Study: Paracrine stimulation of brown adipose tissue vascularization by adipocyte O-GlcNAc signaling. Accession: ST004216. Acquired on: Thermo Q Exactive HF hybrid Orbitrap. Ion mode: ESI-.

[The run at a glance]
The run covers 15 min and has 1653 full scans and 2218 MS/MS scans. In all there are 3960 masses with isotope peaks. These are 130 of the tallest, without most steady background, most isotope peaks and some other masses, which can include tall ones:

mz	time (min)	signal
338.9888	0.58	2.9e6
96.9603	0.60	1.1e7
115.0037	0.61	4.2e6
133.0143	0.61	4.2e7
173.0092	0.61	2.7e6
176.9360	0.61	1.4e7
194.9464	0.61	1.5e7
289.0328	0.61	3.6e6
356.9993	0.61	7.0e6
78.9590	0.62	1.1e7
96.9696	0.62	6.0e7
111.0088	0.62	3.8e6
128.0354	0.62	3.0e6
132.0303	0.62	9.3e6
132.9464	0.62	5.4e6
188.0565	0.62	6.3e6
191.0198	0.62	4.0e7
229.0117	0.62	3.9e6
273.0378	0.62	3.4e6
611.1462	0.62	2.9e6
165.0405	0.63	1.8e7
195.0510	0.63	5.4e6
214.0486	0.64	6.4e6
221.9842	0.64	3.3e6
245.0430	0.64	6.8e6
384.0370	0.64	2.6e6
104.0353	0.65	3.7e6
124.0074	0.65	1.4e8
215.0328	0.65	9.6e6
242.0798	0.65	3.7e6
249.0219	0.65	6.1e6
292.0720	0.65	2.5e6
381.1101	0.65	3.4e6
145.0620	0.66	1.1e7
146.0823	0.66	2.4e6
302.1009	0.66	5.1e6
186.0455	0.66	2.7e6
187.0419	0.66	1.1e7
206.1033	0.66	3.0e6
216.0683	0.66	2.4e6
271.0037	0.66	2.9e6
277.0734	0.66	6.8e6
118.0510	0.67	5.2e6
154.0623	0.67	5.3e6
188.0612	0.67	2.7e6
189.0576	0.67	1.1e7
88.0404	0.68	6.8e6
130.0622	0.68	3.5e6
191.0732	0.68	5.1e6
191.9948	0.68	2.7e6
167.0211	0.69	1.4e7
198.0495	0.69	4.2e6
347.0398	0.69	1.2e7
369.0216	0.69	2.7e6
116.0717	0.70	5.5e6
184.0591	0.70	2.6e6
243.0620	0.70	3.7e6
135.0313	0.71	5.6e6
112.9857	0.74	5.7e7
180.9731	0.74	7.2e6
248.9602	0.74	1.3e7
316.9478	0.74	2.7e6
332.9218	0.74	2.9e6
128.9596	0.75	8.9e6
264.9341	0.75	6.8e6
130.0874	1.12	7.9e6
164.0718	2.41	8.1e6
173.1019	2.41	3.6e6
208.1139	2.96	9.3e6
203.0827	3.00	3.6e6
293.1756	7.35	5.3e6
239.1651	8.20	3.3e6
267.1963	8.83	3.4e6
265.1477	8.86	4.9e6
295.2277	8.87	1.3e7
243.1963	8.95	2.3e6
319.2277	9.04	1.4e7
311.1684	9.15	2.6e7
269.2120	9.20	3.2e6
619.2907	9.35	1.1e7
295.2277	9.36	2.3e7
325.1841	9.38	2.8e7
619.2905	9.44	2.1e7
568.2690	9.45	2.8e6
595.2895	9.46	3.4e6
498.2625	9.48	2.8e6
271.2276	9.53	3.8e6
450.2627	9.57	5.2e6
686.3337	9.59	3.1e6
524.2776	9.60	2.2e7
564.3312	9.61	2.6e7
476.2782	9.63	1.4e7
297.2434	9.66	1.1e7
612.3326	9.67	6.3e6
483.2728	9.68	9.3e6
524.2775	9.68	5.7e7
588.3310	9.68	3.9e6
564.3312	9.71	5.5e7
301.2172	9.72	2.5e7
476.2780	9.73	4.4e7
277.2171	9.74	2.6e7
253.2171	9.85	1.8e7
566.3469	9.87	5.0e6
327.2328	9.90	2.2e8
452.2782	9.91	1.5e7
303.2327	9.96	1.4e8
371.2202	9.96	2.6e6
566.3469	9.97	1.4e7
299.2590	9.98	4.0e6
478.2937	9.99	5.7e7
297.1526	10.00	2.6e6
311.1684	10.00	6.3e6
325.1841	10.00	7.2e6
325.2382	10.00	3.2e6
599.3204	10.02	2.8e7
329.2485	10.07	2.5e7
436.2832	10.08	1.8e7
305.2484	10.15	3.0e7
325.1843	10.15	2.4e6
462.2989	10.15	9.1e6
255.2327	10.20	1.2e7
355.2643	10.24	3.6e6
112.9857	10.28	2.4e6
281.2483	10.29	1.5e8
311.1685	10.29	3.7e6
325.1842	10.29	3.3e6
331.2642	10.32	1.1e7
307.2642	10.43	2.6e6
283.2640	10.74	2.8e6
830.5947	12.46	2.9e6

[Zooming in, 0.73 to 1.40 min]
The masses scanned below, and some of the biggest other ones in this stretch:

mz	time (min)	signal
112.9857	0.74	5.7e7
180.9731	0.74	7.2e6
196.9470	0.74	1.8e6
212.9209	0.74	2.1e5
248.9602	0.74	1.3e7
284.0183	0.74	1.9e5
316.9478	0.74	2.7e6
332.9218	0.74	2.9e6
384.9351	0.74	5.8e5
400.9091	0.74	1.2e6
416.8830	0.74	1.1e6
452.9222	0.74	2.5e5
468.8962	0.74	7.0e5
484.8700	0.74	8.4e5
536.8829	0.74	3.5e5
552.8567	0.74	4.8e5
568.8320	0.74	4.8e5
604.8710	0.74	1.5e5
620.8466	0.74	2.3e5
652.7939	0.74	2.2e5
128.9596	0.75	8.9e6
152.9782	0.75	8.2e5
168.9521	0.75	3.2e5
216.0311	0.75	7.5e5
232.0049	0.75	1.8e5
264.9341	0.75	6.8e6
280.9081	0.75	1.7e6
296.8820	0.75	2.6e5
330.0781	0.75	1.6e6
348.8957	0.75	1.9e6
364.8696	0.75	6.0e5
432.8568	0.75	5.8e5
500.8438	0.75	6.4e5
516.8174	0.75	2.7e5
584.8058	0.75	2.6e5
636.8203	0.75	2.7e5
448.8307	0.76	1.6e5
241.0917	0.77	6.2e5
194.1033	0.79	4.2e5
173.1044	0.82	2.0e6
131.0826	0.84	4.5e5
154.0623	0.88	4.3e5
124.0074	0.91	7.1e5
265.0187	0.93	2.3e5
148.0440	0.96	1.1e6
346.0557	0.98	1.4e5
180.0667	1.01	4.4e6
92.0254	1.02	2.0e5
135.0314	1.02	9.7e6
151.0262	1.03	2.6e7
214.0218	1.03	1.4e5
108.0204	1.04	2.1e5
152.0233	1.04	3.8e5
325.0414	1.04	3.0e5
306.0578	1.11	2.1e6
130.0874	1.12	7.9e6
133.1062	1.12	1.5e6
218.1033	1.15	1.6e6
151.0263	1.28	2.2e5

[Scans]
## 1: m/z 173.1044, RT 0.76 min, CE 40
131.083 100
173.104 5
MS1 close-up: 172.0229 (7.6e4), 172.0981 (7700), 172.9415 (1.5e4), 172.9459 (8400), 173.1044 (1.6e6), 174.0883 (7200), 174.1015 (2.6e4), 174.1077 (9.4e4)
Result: Best structure, with high confidence: Arginine, NC(N)=NCCCC(N)C(=O)O (C6H14N4O2, [M-H]-). Confidence 0.92.
Ranked candidates for C6H14N4O2 [M-H]-: Arginine, NC(N)=NCCCC(N)C(=O)O: 0.92; none of these: 0.08

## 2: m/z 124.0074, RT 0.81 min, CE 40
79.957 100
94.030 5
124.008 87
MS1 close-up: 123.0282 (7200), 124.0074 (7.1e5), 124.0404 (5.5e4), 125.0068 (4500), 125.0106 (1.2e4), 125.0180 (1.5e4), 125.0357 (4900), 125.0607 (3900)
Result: Best structure, with high confidence: Taurine, NCCS(=O)(=O)O (C2H7NO3S, [M-H]-). Confidence 0.95.
Ranked candidates for C2H7NO3S [M-H]-: Taurine, NCCS(=O)(=O)O: 0.95; none of these: 0.05

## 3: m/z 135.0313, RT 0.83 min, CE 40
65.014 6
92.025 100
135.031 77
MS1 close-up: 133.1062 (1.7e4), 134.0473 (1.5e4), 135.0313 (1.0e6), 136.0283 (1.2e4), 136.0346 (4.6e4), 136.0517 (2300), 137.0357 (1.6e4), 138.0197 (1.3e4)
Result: Assigned ions: 92.025 C4H2N3-, 65.014 C3HN2-. Composition C5H3N4O-; not identified further. Confidence 1.00.

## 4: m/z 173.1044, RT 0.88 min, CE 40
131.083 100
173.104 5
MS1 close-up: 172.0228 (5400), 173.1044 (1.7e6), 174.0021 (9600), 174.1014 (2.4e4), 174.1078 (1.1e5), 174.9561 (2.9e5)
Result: Best structure, with high confidence: Arginine, NC(N)=NCCCC(N)C(=O)O (C6H14N4O2, [M-H]-). Confidence 0.92.
Ranked candidates for C6H14N4O2 [M-H]-: Arginine, NC(N)=NCCCC(N)C(=O)O: 0.92; none of these: 0.08

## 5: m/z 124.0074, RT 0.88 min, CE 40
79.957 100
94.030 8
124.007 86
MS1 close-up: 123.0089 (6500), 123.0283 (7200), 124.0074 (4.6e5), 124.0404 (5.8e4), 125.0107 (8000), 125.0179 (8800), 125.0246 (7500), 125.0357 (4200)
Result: Best structure, with high confidence: Taurine, NCCS(=O)(=O)O (C2H7NO3S, [M-H]-). Confidence 0.95. Class: Organic sulfonic acids and derivatives.
Ranked candidates for C2H7NO3S [M-H]-: Taurine, NCCS(=O)(=O)O: 0.95; none of these: 0.05

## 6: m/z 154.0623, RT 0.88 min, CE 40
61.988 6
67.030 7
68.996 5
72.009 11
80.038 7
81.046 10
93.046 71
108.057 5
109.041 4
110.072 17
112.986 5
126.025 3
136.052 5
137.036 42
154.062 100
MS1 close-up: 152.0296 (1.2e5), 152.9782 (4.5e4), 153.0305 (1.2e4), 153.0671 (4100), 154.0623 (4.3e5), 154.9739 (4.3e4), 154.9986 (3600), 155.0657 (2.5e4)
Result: Neutral losses: H3N (ammonia) to 137.036. Putatively histidine (C6H9N3O2, [M-H]-): C(c1cnc[nH]1)C(N)C(=O)O

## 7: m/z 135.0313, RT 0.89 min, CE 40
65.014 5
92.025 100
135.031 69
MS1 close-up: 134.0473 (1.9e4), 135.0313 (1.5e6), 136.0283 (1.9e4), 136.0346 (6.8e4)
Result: Composition C5H3N4O-; not identified further. Confidence 1.00.

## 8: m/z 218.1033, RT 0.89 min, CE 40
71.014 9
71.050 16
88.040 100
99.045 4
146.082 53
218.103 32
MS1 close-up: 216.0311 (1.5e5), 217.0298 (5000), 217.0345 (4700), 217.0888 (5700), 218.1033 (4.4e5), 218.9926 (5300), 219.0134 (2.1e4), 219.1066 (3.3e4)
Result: Fragments: 146.082 C6H12NO3-, 88.040 C3H6NO2-. C9H17NO5, seen as [M-H]-. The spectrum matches pantothenic acid, CC(C)(CO)C(O)C(=O)NCCC(=O)O (MSI level 2).

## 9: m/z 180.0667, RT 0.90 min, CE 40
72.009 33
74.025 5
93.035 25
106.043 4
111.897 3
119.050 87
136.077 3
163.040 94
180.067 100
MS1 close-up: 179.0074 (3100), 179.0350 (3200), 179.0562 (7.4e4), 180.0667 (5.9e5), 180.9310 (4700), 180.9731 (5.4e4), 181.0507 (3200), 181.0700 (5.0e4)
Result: Assigned ions: 163.040 C9H7O3-, 119.050 C8H7O-, 72.009 C2H2NO2-. Tyrosine, C9H11NO3, [M-H]-, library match (level 2). SMILES NC(Cc1ccc(O)cc1)C(=O)O No standard was run, so an isomer is possible.

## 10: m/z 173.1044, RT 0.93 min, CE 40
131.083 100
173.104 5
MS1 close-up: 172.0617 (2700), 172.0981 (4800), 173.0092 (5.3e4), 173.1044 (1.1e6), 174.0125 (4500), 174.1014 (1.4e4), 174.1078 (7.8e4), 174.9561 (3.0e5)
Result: Best structure, with high confidence: Arginine, NC(N)=NCCCC(N)C(=O)O (C6H14N4O2, [M-H]-). Confidence 0.92.
Ranked candidates for C6H14N4O2 [M-H]-: Arginine, NC(N)=NCCCC(N)C(=O)O: 0.92; none of these: 0.08

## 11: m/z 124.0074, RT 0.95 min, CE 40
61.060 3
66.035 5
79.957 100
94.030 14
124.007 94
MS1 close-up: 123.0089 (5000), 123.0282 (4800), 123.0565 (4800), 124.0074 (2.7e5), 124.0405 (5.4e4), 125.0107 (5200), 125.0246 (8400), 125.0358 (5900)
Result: Best structure, with high confidence: Taurine, NCCS(=O)(=O)O (C2H7NO3S, [M-H]-). Confidence 0.95. Class: Organic sulfonic acids and derivatives.
Ranked candidates for C2H7NO3S [M-H]-: Taurine, NCCS(=O)(=O)O: 0.95; none of these: 0.05

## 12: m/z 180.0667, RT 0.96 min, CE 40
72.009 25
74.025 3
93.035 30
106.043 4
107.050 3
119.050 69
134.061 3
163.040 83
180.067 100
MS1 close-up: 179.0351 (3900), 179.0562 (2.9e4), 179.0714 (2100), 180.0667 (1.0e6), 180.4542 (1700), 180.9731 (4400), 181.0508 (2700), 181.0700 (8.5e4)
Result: Neutral losses: H3N (ammonia) to 163.040. Neutral formula C9H11NO3 ([M-H]-); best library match Tyrosine, SMILES NC(Cc1ccc(O)cc1)C(=O)O.

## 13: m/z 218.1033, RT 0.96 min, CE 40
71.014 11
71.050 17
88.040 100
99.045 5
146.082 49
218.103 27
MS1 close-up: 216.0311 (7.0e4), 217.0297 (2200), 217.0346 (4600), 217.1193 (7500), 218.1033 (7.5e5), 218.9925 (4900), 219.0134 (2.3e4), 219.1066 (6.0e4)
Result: Peaks explained: 146.082 C6H12NO3-, 99.045 C5H7O2-, 88.040 C3H6NO2-, 71.050 C4H7O-, 71.014 C3H3O2-. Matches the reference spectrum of pantothenic acid. Formula C9H17NO5, ion [M-H]-, structure CC(C)(CO)C(O)C(=O)NCCC(=O)O. Regioisomers cannot be ruled out by MS2.

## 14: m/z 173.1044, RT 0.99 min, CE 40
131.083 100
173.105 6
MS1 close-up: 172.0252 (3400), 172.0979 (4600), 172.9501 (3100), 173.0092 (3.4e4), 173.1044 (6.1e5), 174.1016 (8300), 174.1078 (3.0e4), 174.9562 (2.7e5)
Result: Best structure, with high confidence: Arginine, NC(N)=NCCCC(N)C(=O)O (C6H14N4O2, [M-H]-). Confidence 0.92. Class: Carboxylic acids and derivatives.
Ranked candidates for C6H14N4O2 [M-H]-: Arginine, NC(N)=NCCCC(N)C(=O)O: 0.92; none of these: 0.08

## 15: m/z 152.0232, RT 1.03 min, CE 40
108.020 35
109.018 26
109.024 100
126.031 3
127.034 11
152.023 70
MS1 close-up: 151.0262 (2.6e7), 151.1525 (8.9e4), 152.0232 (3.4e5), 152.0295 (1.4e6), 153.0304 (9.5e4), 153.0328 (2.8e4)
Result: Unknown. The spectrum may be mixed.

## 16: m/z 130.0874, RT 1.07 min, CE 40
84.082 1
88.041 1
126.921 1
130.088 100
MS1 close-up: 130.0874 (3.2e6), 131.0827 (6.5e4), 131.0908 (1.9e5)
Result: Peaks explained: 88.041 C3H6NO2-, 84.082 C5H10N-. Composition C6H12NO2-; not identified further. Confidence 1.00.

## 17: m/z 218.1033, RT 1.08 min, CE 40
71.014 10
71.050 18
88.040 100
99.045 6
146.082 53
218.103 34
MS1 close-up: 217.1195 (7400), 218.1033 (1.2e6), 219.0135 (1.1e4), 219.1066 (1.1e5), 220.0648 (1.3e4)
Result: Assigned ions: 146.082 C6H12NO3-, 88.040 C3H6NO2-, 71.050 C4H7O-. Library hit: pantothenic acid; C9H17NO5; [M-H]-; CC(C)(CO)C(O)C(=O)NCCC(=O)O.

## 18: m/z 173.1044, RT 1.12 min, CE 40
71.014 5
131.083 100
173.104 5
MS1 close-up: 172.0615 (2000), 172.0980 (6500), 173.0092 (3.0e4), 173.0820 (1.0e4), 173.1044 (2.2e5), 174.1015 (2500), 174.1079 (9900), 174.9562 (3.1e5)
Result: Assigned ions: 131.083 C5H11N2O2-, 71.014 C3H3O2-. C6H13N4O2-; most likely C6H14N4O2 as [M-H]-. No structure assigned. Confidence 0.99. Class: Carboxylic acids and derivatives.
Ranked candidates for C6H14N4O2 [M-H]-: Arginine, NC(N)=NCCCC(N)C(=O)O: 0.46; 2-amino-4-[carbamimidoyl(methyl)amino]butanoic acid, CN(CCC(N)C(=O)O)C(=N)N: 0.05; none of these: 0.49

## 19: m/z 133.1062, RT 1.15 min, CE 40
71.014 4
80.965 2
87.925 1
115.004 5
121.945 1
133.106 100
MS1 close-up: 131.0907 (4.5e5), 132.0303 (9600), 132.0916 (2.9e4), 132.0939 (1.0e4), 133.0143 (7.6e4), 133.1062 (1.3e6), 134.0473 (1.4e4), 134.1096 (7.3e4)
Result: Unassigned.

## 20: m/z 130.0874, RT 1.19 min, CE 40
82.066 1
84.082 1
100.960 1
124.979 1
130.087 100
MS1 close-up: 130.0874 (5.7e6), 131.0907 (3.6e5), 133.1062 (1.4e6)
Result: Fragments: 84.082 C5H10N-, 82.066 C5H8N-. Composition C6H12NO2-; not identified further. Confidence 1.00.

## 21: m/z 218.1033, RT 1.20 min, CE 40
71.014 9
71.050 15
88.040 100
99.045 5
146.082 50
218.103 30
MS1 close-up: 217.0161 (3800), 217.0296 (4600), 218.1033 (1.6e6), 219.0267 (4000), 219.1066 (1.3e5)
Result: Peaks explained: 146.082 C6H12NO3-, 99.045 C5H7O2-, 88.040 C3H6NO2-, 71.050 C4H7O-, 71.014 C3H3O2-. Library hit: pantothenic acid; C9H17NO5; [M-H]-; CC(C)(CO)C(O)C(=O)NCCC(=O)O.

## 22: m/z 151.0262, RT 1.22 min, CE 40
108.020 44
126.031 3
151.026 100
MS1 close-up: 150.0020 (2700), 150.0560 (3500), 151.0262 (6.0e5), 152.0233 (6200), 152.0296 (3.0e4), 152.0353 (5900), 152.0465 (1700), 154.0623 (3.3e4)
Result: C5H3N4O2-; most likely C5H4N4O2 as [M-H]-. No structure assigned. Confidence 0.99.
Ranked candidates for C5H4N4O2 [M-H]-: Oxypurinol, O=c1nc2[nH][nH]cc-2c(=O)[nH]1: 0.41; none of these: 0.59

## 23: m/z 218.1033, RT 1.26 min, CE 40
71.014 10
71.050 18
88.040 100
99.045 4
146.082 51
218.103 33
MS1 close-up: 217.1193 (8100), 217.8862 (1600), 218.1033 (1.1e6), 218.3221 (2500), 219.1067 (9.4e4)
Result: Assigned ions: 146.082 C6H12NO3-, 88.040 C3H6NO2-. [M-H]-, C9H17NO5, CC(C)(CO)C(O)C(=O)NCCC(=O)O, pantothenic acid [level 2]

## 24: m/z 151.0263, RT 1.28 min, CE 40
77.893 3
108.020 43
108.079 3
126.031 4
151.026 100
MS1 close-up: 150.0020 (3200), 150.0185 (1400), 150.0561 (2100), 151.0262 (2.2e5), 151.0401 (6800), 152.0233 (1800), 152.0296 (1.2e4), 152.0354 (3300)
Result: Composition C5H3N4O2-; not identified further. Confidence 1.00.

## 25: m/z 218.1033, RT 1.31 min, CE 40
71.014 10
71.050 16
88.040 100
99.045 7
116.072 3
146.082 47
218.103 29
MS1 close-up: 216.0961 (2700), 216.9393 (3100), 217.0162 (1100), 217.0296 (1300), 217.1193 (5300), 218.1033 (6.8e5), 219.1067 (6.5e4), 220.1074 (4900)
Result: Assigned ions: 146.082 C6H12NO3-, 88.040 C3H6NO2-, 71.050 C4H7O-, 71.014 C3H3O2-. [M-H]- of pantothenic acid (C9H17NO5); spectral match. CC(C)(CO)C(O)C(=O)NCCC(=O)O

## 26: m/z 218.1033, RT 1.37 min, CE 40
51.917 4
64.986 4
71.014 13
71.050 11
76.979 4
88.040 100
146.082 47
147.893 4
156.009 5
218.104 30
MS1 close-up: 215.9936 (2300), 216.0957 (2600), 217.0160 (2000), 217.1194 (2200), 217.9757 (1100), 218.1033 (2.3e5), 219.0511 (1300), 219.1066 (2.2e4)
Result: Fragments: 146.082 C6H12NO3-, 88.040 C3H6NO2-, 71.014 C3H3O2-. Best structure, with high confidence: pantothenic acid, CC(C)(CO)C(O)C(=O)NCCC(=O)O (C9H17NO5, [M-H]-). Confidence 0.96.
Ranked candidates for C9H17NO5 [M-H]-: pantothenic acid, CC(C)(CO)C(O)C(=O)NCCC(=O)O: 0.96; none of these: 0.04

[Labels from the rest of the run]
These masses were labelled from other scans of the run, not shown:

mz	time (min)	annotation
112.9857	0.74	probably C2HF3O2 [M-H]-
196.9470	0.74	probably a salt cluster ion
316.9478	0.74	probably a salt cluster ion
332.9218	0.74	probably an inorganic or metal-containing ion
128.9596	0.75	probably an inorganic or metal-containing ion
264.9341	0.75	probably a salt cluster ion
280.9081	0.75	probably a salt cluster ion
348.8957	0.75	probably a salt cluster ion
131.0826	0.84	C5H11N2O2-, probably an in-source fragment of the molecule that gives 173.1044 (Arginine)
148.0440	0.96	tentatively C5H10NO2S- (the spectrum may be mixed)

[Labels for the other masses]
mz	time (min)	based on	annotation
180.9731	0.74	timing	probably [M-H+HCOONa]- of the molecule that gives 112.9857 (C2HF3O2)
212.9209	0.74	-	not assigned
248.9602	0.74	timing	probably [2M+Na-2H]- of the molecule that gives 112.9857 (C2HF3O2)
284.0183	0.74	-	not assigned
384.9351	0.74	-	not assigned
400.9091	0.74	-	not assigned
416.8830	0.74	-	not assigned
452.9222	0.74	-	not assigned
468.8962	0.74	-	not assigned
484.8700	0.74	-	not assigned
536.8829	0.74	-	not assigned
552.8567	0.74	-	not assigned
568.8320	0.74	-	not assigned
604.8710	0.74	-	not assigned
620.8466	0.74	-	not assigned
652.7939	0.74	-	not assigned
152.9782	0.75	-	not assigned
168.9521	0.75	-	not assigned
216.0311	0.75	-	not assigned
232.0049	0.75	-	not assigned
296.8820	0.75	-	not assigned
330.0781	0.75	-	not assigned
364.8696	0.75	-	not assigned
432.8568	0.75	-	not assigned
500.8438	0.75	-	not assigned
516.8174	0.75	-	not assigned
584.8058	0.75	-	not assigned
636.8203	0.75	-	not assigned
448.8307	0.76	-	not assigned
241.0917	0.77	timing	probably [M-H+HCOONa]- of the molecule that gives 173.1044 (Arginine)
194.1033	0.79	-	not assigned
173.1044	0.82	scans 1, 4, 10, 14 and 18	Arginine, C6H14N4O2 [M-H]-
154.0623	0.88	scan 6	putatively histidine, C6H9N3O2 [M-H]-
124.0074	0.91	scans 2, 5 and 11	Taurine, C2H7NO3S [M-H]-
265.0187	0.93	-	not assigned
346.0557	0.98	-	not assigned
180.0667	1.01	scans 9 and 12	putatively Tyrosine, C9H11NO3 [M-H]-
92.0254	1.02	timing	probably an in-source fragment of the molecule that gives 135.0314 (C5H3N4O-)
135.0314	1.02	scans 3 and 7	C5H3N4O-
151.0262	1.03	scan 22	probably C5H4N4O2 [M-H]-
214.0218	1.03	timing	probably [M+NO3]- of the molecule that gives 151.0262 (C5H4N4O2)
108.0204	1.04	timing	probably an in-source fragment of the molecule that gives 151.0262 (C5H4N4O2)
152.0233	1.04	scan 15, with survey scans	probably an isotope peak of 151.0262
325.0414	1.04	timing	probably [2M+Na-2H]- of the molecule that gives 151.0262 (C5H4N4O2)
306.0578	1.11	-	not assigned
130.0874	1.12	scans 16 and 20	C6H12NO2-
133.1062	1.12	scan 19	not assigned
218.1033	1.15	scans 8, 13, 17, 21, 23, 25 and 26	putatively pantothenic acid, C9H17NO5 [M-H]-
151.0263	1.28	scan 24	C5H3N4O2-

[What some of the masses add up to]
- At 0.74 min, 3 masses probably come from one molecule, C2HF3O2: 112.9857 [M-H]-, 180.9731 [M-H+HCOONa]- and 248.9602 [2M+Na-2H]-.
- At 0.82 min, 3 masses probably come from one molecule, Arginine (C6H14N4O2): 173.1044 [M-H]-, 241.0917 [M-H+HCOONa]- and 131.0826 fragment.
- At 1.03 min, 4 masses probably come from one molecule, C5H4N4O2: 151.0262 [M-H]-, 214.0218 [M+NO3]-, 325.0414 [2M+Na-2H]- and 108.0204 fragment.